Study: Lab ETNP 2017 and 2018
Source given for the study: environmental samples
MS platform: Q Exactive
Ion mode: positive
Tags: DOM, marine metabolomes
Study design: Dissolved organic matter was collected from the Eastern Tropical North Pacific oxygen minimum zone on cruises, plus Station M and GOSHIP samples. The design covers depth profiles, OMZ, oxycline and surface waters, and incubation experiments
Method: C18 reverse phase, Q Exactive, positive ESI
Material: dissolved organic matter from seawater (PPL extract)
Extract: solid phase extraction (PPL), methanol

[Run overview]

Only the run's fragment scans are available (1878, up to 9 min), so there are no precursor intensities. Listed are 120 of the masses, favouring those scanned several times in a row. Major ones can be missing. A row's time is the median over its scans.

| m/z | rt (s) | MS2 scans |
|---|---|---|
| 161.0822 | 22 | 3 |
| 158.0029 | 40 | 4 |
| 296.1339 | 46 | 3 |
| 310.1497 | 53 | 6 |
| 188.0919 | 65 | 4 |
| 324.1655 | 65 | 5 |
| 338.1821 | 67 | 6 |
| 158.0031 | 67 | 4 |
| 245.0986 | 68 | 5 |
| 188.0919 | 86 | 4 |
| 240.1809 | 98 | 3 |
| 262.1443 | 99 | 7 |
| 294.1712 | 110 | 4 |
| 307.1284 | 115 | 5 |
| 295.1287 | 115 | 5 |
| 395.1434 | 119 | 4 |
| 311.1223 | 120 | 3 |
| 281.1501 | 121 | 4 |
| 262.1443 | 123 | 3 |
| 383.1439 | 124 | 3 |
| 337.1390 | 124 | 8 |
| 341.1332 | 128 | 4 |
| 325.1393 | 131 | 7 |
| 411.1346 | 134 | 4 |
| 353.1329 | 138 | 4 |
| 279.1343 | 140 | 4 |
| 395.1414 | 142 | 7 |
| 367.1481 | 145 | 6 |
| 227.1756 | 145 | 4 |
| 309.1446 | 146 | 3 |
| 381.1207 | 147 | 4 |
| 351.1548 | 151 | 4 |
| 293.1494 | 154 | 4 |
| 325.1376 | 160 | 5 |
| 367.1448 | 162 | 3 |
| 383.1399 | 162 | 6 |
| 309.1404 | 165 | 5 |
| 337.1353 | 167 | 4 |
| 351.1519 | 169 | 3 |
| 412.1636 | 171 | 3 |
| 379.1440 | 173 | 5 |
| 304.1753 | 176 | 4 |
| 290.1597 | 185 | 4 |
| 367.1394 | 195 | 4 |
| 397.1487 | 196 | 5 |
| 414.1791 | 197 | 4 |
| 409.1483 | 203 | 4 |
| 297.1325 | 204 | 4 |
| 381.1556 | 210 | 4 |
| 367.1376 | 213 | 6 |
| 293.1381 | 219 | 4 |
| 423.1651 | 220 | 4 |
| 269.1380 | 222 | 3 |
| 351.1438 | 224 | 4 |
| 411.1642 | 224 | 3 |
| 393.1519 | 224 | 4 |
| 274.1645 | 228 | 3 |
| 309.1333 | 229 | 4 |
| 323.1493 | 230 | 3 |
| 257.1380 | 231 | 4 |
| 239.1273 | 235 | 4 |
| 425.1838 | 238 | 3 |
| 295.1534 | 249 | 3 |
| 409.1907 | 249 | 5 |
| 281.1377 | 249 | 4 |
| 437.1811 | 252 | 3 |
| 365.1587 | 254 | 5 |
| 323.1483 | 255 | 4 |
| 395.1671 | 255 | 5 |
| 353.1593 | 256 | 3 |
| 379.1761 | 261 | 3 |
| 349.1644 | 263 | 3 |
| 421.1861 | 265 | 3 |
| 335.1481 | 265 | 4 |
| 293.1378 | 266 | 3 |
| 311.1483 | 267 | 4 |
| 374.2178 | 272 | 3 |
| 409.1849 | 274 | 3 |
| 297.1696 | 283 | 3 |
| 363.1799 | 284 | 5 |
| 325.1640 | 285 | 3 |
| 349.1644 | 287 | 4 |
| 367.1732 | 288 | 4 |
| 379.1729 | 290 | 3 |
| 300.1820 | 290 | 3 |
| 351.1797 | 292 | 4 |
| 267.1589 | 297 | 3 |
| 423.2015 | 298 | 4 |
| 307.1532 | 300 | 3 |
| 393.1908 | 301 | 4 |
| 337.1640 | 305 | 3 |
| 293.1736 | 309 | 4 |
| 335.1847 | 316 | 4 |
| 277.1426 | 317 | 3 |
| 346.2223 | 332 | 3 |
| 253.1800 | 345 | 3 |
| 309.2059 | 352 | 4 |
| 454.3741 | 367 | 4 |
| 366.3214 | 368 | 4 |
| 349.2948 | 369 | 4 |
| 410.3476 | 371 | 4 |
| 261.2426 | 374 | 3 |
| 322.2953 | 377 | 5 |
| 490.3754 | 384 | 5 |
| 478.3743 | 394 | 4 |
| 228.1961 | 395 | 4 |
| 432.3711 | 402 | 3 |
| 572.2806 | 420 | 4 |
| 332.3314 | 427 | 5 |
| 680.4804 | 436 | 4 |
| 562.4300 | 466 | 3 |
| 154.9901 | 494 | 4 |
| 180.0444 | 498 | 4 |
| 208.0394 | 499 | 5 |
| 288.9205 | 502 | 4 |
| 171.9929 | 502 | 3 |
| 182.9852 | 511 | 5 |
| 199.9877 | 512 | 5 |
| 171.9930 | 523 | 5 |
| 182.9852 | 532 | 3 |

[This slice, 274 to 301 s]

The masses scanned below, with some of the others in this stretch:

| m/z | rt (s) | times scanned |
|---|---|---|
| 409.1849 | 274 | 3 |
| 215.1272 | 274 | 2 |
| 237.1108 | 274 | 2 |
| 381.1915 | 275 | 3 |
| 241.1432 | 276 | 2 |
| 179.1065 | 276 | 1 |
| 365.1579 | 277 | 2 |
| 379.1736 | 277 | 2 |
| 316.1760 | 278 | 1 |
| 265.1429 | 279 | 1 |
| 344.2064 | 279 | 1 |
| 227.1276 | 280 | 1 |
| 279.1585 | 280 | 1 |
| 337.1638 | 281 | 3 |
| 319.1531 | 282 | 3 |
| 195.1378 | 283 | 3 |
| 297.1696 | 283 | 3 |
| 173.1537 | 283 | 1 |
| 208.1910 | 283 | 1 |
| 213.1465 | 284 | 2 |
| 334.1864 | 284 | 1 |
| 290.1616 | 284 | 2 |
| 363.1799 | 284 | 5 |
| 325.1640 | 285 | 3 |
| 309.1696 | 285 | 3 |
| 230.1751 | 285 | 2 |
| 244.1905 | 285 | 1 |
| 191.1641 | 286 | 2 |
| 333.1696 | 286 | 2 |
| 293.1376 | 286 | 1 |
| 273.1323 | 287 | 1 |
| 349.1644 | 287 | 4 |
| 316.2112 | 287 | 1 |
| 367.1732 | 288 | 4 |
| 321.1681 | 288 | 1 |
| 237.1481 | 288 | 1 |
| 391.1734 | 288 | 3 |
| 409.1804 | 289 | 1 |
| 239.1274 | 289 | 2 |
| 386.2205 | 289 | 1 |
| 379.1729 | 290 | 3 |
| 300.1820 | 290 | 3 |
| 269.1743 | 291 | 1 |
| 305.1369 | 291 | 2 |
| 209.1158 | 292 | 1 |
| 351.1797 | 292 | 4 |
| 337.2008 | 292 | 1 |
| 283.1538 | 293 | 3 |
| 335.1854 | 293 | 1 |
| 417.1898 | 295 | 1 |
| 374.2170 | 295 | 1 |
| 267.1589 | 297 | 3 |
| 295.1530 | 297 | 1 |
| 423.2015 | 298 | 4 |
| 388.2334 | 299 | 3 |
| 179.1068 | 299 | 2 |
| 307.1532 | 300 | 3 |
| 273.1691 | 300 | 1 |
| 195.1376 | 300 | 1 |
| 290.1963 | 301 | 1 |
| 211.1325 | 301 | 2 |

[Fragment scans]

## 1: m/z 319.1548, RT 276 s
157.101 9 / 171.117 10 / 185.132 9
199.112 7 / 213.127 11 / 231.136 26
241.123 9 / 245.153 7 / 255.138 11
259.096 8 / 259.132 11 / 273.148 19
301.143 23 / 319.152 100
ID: Composition C18H23O5+; not identified further. (p = 1.00).
Annotated peaks:
- 157.101: C12H13+
- 171.117: C13H15+
- 185.132: C14H17+
- 199.112: C14H15O+
- 213.127: C15H17O+
- 241.123: C16H17O2+ (loss of C2H6O3)
- 245.153: C16H21O2+ (loss of C2H2O3)
- 255.138: C17H19O2+ (loss of CH2O2 + H2O)
- 259.096: C15H15O4+ (loss of C3H8O)
- 259.132: C16H19O3+ (loss of C2H4O2)
- 273.148: C17H21O3+ (loss of CH2O2)
- 301.143: C18H21O4+ (loss of H2O)
- 319.152: C18H23O5+ precursor

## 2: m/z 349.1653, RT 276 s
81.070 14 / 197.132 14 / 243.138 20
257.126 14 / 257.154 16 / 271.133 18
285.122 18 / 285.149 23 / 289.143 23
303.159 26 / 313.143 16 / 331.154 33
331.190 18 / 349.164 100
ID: Composition C19H25O6+; not identified further. This scan alone may not settle the call. (p = 0.91).
Annotated peaks:
- 81.070: C6H9+
- 197.132: C15H17+
- 243.138: C16H19O2+
- 257.154: C17H21O2+ (loss of C2H4O4)
- 271.133: C17H19O3+ (loss of C2H6O3)
- 285.149: C18H21O3+ (loss of CH2O2 + H2O)
- 289.143: C17H21O4+ (loss of C2H4O2)
- 303.159: C18H23O4+ (loss of CH2O2)
- 313.143: C19H21O4+ (loss of 2 H2O)
- 331.154: C19H23O5+ (loss of H2O)
- 349.164: C19H25O6+ precursor

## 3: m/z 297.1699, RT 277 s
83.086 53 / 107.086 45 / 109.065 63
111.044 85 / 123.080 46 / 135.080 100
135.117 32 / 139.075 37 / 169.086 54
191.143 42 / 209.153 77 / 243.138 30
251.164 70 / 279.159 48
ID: Composition C16H25O5+; not identified further. (p = 0.99).
Annotated peaks:
- 83.086: C6H11+
- 107.086: C8H11+
- 109.065: C7H9O+
- 111.044: C6H7O2+
- 135.080: C9H11O+
- 135.117: C10H15+
- 139.075: C8H11O2+
- 169.086: C9H13O3+
- 191.143: C13H19O+
- 209.153: C13H21O2+ (loss of C3H4O3)
- 243.138: C16H19O2+ (loss of 3 H2O)
- 251.164: C15H23O3+ (loss of CH2O2)
- 279.159: C16H23O4+ (loss of H2O)

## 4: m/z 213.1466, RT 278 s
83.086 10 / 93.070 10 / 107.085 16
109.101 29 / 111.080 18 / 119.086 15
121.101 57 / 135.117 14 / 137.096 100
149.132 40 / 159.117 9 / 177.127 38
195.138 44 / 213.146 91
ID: By mass alone: 149.132 C11H17+, 137.096 C9H13O+, 135.117 C10H15+, 111.080 C7H11O+, 109.101 C8H13+, 107.085 C8H11+, 93.070 C7H9+.

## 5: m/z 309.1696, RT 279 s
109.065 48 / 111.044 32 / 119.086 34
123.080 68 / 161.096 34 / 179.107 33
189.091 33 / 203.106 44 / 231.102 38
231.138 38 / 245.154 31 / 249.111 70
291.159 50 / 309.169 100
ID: Composition C17H25O5+; not identified further. (p = 0.98).
Annotated peaks:
- 109.065: C7H9O+
- 111.044: C6H7O2+
- 119.086: C9H11+
- 161.096: C11H13O+
- 179.107: C11H15O2+
- 189.091: C12H13O2+
- 203.106: C13H15O2+
- 231.102: C14H15O3+
- 231.138: C15H19O2+ (loss of C2H6O3)
- 245.154: C16H21O2+ (loss of CH2O2 + H2O)
- 291.159: C17H23O4+ (loss of H2O)
- 309.169: C17H25O5+ precursor

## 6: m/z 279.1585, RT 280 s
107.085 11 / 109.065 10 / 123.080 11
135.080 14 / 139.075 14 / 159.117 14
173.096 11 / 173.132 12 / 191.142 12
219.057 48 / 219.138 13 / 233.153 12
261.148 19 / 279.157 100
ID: Precursor loses H2O to 261.148, CH2O2 to 233.153, C2H4O2 to 219.138. By mass alone: 173.132 C13H17+, 159.117 C12H15+, 135.080 C9H11O+, 109.065 C7H9O+, 107.085 C8H11+.

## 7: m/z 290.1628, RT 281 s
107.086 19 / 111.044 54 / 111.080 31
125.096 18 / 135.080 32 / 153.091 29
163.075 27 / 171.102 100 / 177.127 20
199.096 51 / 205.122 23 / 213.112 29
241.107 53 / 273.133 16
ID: By mass alone: 125.096 C8H13O+, 111.080 C7H11O+, 111.044 C6H7O2+, 107.086 C8H11+.

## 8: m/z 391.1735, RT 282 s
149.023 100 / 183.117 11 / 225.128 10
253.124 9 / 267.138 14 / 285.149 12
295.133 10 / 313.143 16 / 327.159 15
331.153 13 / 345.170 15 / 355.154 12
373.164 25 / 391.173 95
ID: Ion C21H27O7+, likely [M+H]+ of C21H26O7; structure open. (p = 0.79).
Annotated peaks:
- 149.023: C8H5O3+
- 183.117: C14H15+
- 225.128: C16H17O+
- 267.138: C18H19O2+
- 285.149: C18H21O3+
- 295.133: C19H19O3+
- 313.143: C19H21O4+ (loss of C2H6O3)
- 327.159: C20H23O4+ (loss of CH2O2 + H2O)
- 331.153: C19H23O5+ (loss of C2H4O2)
- 345.170: C20H25O5+ (loss of CH2O2)
- 355.154: C21H23O5+ (loss of 2 H2O)
- 373.164: C21H25O6+ (loss of H2O)
- 391.173: C21H27O7+ precursor

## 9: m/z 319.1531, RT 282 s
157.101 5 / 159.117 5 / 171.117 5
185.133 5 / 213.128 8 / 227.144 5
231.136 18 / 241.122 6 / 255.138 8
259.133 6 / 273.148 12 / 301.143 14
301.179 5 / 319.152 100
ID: Precursor loses H2O to 301.143, CH2O2 to 273.148, C2H4O2 to 259.133, C6H10O5 to 157.101. By mass alone: 171.117 C13H15+, 159.117 C12H15+, 157.101 C12H13+.

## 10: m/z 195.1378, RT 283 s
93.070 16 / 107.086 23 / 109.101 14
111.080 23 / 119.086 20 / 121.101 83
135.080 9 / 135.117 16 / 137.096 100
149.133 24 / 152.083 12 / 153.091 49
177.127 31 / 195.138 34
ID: Composition C12H19O2+; not identified further. (p = 1.00).
Annotated peaks:
- 93.070: C7H9+
- 107.086: C8H11+ (loss of C4H8O2)
- 109.101: C8H13+ (loss of C4H6O2)
- 111.080: C7H11O+ (loss of C5H8O)
- 119.086: C9H11+ (loss of C3H8O2)
- 135.080: C9H11O+ (loss of C3H8O)
- 135.117: C10H15+ (loss of C2H4O2)
- 137.096: C9H13O+ (loss of C3H6O)
- 149.133: C11H17+ (loss of CH2O2)
- 152.083: C9H12O2+•
- 153.091: C9H13O2+ (loss of C3H6)
- 177.127: C12H17O+ (loss of H2O)
- 195.138: C12H19O2+ precursor

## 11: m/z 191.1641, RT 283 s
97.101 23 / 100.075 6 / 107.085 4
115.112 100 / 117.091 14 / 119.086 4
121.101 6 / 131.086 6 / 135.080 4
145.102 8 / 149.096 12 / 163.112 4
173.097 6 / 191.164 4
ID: Ion C10H23O3+, likely [M+H]+ of C10H22O3; structure open. (p = 0.96). Likely class: Organooxygen compounds.
Annotated peaks:
- 97.101: C7H13+
- 107.085: C8H11+
- 115.112: C7H15O+ (loss of C3H8O2)
- 117.091: C6H13O2+ (loss of C4H10O)
- 191.164: C10H23O3+ precursor

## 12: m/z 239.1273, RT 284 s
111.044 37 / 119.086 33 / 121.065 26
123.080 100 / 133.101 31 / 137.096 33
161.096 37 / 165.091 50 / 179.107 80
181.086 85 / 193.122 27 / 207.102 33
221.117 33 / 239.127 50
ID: Composition C13H19O4+; not identified further. (p = 1.00).
Annotated peaks:
- 111.044: C6H7O2+
- 119.086: C9H11+
- 121.065: C8H9O+
- 133.101: C10H13+
- 137.096: C9H13O+
- 161.096: C11H13O+ (loss of C2H6O3)
- 165.091: C10H13O2+ (loss of C3H6O2)
- 179.107: C11H15O2+ (loss of C2H4O2)
- 181.086: C10H13O3+ (loss of C3H6O)
- 193.122: C12H17O2+ (loss of CH2O2)
- 207.102: C12H15O3+ (loss of CH4O)
- 221.117: C13H17O3+ (loss of H2O)
- 239.127: C13H19O4+ precursor

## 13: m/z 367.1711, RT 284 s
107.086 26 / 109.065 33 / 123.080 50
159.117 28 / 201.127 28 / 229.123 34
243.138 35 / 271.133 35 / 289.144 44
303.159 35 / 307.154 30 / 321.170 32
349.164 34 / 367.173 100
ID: Ion formula probably C17H28NaO7+. (p = 0.56).
Annotated peaks:
- 107.086: C8H11+
- 109.065: C7H9O+
- 159.117: C12H15+
- 201.127: C14H17O+
- 229.123: C15H17O2+
- 243.138: C16H19O2+
- 271.133: C17H19O3+
- 289.144: C17H21O4+
- 307.154: C17H23O5+
- 367.173: C17H28NaO7+ precursor

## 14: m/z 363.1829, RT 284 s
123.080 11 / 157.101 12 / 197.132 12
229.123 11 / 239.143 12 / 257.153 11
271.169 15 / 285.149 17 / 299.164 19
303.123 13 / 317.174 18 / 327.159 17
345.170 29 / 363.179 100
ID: By mass alone: 157.101 C12H13+.

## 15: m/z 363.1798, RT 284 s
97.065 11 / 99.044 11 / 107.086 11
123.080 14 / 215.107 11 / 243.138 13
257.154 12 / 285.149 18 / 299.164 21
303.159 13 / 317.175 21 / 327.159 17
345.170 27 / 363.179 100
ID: Composition C20H27O6+; not identified further. (p = 1.00).
Annotated peaks:
- 97.065: C6H9O+
- 99.044: C5H7O2+
- 107.086: C8H11+
- 215.107: C14H15O2+
- 243.138: C16H19O2+
- 257.154: C17H21O2+
- 285.149: C18H21O3+ (loss of C2H6O3)
- 299.164: C19H23O3+ (loss of CH2O2 + H2O)
- 303.159: C18H23O4+ (loss of C2H4O2)
- 317.175: C19H25O4+ (loss of CH2O2)
- 327.159: C20H23O4+ (loss of 2 H2O)
- 345.170: C20H25O5+ (loss of H2O)
- 363.179: C20H27O6+ precursor

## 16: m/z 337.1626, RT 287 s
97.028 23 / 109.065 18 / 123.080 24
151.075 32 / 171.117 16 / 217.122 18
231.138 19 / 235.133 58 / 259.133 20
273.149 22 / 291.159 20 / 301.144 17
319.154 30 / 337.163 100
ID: By mass alone: 171.117 C13H15+, 109.065 C7H9O+, 97.028 C5H5O2+.

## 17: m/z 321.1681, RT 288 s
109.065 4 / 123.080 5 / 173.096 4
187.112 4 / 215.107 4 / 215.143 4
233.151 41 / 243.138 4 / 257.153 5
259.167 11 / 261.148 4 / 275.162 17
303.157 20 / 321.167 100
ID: Precursor loses H2O to 303.157, CH2O2 to 275.162. By mass alone: 109.065 C7H9O+. Tentative formulas, best first: C16H26NaO5+, score 0.22.

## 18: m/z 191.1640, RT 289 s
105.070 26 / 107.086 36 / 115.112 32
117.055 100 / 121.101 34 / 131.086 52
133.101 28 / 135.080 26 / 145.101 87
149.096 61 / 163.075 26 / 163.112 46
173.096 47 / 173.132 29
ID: Ion formula probably C10H23O3+. This scan alone may not settle the call. Some main peaks are unassigned, so the spectrum may be mixed.

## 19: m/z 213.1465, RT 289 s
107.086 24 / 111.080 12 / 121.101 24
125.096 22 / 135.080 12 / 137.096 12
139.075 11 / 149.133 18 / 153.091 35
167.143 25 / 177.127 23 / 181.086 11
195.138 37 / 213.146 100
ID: Comes out with scan 11, and together they fit one molecule, C10H22O3, as [M+H]+ there and [M+Na]+ here. So this ion is probably C10H22NaO3+.

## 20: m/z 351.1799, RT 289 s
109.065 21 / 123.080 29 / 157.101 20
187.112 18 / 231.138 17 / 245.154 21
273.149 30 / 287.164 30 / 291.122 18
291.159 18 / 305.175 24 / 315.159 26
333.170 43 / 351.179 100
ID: Composition C19H27O6+; not identified further. (p = 0.99).
Annotated peaks:
- 109.065: C7H9O+
- 157.101: C12H13+
- 187.112: C13H15O+
- 231.138: C15H19O2+
- 245.154: C16H21O2+
- 273.149: C17H21O3+ (loss of C2H6O3)
- 287.164: C18H23O3+ (loss of CH2O2 + H2O)
- 291.122: C16H19O5+ (loss of C3H8O)
- 291.159: C17H23O4+ (loss of C2H4O2)
- 305.175: C18H25O4+ (loss of CH2O2)
- 315.159: C19H23O4+ (loss of 2 H2O)
- 333.170: C19H25O5+ (loss of H2O)
- 351.179: C19H27O6+ precursor

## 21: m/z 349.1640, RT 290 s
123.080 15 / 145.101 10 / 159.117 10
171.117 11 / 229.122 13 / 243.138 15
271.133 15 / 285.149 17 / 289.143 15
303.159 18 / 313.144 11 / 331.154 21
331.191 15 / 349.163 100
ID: Composition C19H25O6+; not identified further. (p = 1.00).
Annotated peaks:
- 145.101: C11H13+
- 159.117: C12H15+
- 171.117: C13H15+
- 229.122: C15H17O2+
- 243.138: C16H19O2+
- 271.133: C17H19O3+ (loss of C2H6O3)
- 285.149: C18H21O3+ (loss of CH2O2 + H2O)
- 289.143: C17H21O4+ (loss of C2H4O2)
- 303.159: C18H23O4+ (loss of CH2O2)
- 313.144: C19H21O4+ (loss of 2 H2O)
- 331.154: C19H23O5+ (loss of H2O)
- 349.163: C19H25O6+ precursor

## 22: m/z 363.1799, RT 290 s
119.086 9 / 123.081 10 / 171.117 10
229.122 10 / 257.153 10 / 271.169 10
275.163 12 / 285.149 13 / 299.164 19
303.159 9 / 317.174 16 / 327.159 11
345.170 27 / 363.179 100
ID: Composition C20H27O6+; not identified further. (p = 1.00).
Annotated peaks:
- 119.086: C9H11+
- 171.117: C13H15+
- 229.122: C15H17O2+
- 257.153: C17H21O2+
- 271.169: C18H23O2+ (loss of C2H4O4)
- 285.149: C18H21O3+ (loss of C2H6O3)
- 299.164: C19H23O3+ (loss of CH2O2 + H2O)
- 303.159: C18H23O4+ (loss of C2H4O2)
- 317.174: C19H25O4+ (loss of CH2O2)
- 327.159: C20H23O4+ (loss of 2 H2O)
- 345.170: C20H25O5+ (loss of H2O)
- 363.179: C20H27O6+ precursor

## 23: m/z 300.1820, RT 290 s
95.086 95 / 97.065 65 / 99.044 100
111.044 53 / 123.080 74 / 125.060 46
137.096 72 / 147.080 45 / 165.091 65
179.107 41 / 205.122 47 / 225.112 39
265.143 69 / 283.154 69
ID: Ion C15H26NO5+, likely [M+NH4]+ of C15H22O5; structure open. (p = 0.90).
Annotated peaks:
- 95.086: C7H11+
- 97.065: C6H9O+
- 99.044: C5H7O2+
- 111.044: C6H7O2+
- 125.060: C7H9O2+
- 137.096: C9H13O+
- 147.080: C10H11O+
- 165.091: C10H13O2+
- 179.107: C11H15O2+
- 205.122: C13H17O2+
- 225.112: C12H17O4+ (loss of C3H9NO)
- 265.143: C15H21O4+ (loss of H2O + NH3)
- 283.154: C15H23O5+ (loss of NH3)

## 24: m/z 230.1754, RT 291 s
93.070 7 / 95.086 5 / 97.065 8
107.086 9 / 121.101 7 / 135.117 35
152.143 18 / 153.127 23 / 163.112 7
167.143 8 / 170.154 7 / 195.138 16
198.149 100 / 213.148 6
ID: Composition C12H24NO3+; not identified further. (p = 1.00). Likely class: Fatty Acyls.
Annotated peaks:
- 93.070: C7H9+
- 95.086: C7H11+
- 97.065: C6H9O+
- 107.086: C8H11+
- 135.117: C10H15+
- 152.143: C10H18N+ (loss of C2H6O3)
- 153.127: C10H17O+ (loss of C2H7NO2)
- 163.112: C11H15O+
- 167.143: C11H19O+ (loss of CH5NO2)
- 170.154: C10H20NO+ (loss of C2H4O2)
- 195.138: C12H19O2+ (loss of H2O + NH3)
- 198.149: C11H20NO2+ (loss of CH4O)
- 213.148: C12H21O3+ (loss of NH3)

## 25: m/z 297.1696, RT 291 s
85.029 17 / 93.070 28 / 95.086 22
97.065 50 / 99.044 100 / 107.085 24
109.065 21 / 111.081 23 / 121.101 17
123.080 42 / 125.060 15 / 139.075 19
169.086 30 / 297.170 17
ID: Composition C16H25O5+; not identified further. (p = 0.97).
Annotated peaks:
- 85.029: C4H5O2+
- 93.070: C7H9+
- 95.086: C7H11+
- 97.065: C6H9O+
- 99.044: C5H7O2+
- 107.085: C8H11+
- 109.065: C7H9O+
- 111.081: C7H11O+
- 125.060: C7H9O2+
- 139.075: C8H11O2+
- 169.086: C9H13O3+
- 297.170: C16H25O5+ precursor

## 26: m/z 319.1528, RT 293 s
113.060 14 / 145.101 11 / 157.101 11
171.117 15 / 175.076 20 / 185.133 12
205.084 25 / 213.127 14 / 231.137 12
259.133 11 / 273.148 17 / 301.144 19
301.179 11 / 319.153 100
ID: Ion formula probably C18H23O5+. (p = 0.57).
Annotated peaks:
- 113.060: C6H9O2+
- 145.101: C11H13+
- 157.101: C12H13+
- 171.117: C13H15+
- 175.076: C11H11O2+
- 185.133: C14H17+
- 213.127: C15H17O+
- 231.137: C15H19O2+ (loss of C3H4O3)
- 259.133: C16H19O3+ (loss of C2H4O2)
- 273.148: C17H21O3+ (loss of CH2O2)
- 301.144: C18H21O4+ (loss of H2O)
- 319.153: C18H23O5+ precursor

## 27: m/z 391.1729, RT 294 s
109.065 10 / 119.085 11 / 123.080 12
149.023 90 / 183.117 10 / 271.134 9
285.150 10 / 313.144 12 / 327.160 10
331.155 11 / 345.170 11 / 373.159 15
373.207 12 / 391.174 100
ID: Reads as calcium adduct ion (CaC16H33NO5S+). (p = 0.53)

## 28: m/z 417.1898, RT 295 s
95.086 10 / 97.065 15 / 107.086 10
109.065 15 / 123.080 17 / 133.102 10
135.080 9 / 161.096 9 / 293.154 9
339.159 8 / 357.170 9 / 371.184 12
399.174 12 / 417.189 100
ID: Ion formula probably C23H29O7+. (p = 0.59).
Annotated peaks:
- 95.086: C7H11+
- 97.065: C6H9O+
- 107.086: C8H11+
- 109.065: C7H9O+
- 133.102: C10H13+
- 135.080: C9H11O+
- 161.096: C11H13O+
- 293.154: C20H21O2+
- 339.159: C21H23O4+ (loss of C2H6O3)
- 357.170: C21H25O5+ (loss of C2H4O2)
- 371.184: C22H27O5+ (loss of CH2O2)
- 417.189: C23H29O7+ precursor

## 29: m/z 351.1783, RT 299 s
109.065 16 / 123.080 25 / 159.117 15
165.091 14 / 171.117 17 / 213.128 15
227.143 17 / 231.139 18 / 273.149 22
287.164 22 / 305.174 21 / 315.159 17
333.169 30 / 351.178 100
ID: Ion C19H27O6+, likely [M+H]+ of C19H26O6; structure open. (p = 0.71).
Annotated peaks:
- 109.065: C7H9O+
- 159.117: C12H15+
- 165.091: C10H13O2+
- 171.117: C13H15+
- 213.128: C15H17O+
- 227.143: C16H19O+
- 231.139: C15H19O2+
- 273.149: C17H21O3+ (loss of C2H6O3)
- 287.164: C18H23O3+ (loss of CH2O2 + H2O)
- 305.174: C18H25O4+ (loss of CH2O2)
- 315.159: C19H23O4+ (loss of 2 H2O)
- 333.169: C19H25O5+ (loss of H2O)
- 351.178: C19H27O6+ precursor

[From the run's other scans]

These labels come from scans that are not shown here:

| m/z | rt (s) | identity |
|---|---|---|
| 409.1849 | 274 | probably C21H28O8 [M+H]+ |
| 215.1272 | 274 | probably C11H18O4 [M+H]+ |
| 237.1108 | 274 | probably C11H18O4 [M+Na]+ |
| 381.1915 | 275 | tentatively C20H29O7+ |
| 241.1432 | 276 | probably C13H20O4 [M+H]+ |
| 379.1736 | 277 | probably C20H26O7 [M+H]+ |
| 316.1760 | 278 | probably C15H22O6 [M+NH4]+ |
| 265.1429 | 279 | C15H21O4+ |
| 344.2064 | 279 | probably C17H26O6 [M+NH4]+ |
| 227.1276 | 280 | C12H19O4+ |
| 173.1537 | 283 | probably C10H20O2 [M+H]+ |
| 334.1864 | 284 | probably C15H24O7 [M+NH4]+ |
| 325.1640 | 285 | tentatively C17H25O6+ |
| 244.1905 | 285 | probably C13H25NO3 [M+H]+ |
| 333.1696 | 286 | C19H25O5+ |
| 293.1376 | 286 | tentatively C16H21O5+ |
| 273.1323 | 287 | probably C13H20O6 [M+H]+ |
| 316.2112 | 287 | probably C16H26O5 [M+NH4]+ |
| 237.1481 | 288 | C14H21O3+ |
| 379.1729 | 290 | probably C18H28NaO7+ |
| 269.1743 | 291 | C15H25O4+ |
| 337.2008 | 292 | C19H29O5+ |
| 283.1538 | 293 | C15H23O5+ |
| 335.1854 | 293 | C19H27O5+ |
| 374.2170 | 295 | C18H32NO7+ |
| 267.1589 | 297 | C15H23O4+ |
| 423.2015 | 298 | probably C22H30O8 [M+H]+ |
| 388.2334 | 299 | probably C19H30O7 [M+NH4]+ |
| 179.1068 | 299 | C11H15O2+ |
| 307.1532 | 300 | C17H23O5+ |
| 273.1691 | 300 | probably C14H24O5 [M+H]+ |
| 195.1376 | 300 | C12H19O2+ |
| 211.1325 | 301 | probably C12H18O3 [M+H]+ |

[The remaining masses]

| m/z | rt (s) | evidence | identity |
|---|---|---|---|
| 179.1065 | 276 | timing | probably [M+H-2H2O]+ of the molecule that gives 215.1272 (C11H18O4) |
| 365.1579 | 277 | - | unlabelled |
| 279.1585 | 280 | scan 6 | unlabelled |
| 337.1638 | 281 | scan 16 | unlabelled |
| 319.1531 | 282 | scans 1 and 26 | C18H23O5+ |
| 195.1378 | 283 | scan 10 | C12H19O2+ |
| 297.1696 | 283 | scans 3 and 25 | C16H25O5+ |
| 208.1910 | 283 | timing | probably [M+NH4]+ of the molecule that gives 191.1641 (C10H22O3) |
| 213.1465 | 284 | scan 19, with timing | probably [M+Na]+ of the molecule that gives 191.1641 (C10H22O3) |
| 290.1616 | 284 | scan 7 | unlabelled |
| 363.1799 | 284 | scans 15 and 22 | C20H27O6+ |
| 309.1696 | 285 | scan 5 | C17H25O5+ |
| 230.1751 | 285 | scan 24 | C12H24NO3+ |
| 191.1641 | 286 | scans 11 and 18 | probably C10H22O3 [M+H]+ |
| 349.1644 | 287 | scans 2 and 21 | probably C19H25O6+ |
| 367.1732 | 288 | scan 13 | tentatively C17H28NaO7+ |
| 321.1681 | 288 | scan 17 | unlabelled |
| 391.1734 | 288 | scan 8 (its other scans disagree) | probably C21H26O7 [M+H]+ |
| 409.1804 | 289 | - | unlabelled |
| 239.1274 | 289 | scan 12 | C13H19O4+ |
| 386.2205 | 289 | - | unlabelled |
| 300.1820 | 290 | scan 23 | probably C15H22O5 [M+NH4]+ |
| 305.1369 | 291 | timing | probably [M+Na]+ of the molecule that gives 300.1820 (C15H22O5) |
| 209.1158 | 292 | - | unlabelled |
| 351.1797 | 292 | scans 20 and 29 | probably C19H26O6 [M+H]+ |
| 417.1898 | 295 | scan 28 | tentatively C23H29O7+ |
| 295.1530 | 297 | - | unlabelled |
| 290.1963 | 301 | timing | probably [M+NH4]+ of the molecule that gives 273.1691 (C14H24O5) |

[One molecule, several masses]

- At 274 s, 2 masses probably come from one molecule, C11H18O4: 215.1272 [M+H]+ and 179.1065 [M+H-2H2O]+.
- At 286 s, 3 masses probably come from one molecule, C10H22O3: 191.1641 [M+H]+, 213.1465 [M+Na]+ and 208.1910 [M+NH4]+.
- At 290 s, 2 masses probably come from one molecule, C15H22O5: 300.1820 [M+NH4]+ and 305.1369 [M+Na]+.
- At 300 s, 2 masses probably come from one molecule, C14H24O5: 273.1691 [M+H]+ and 290.1963 [M+NH4]+.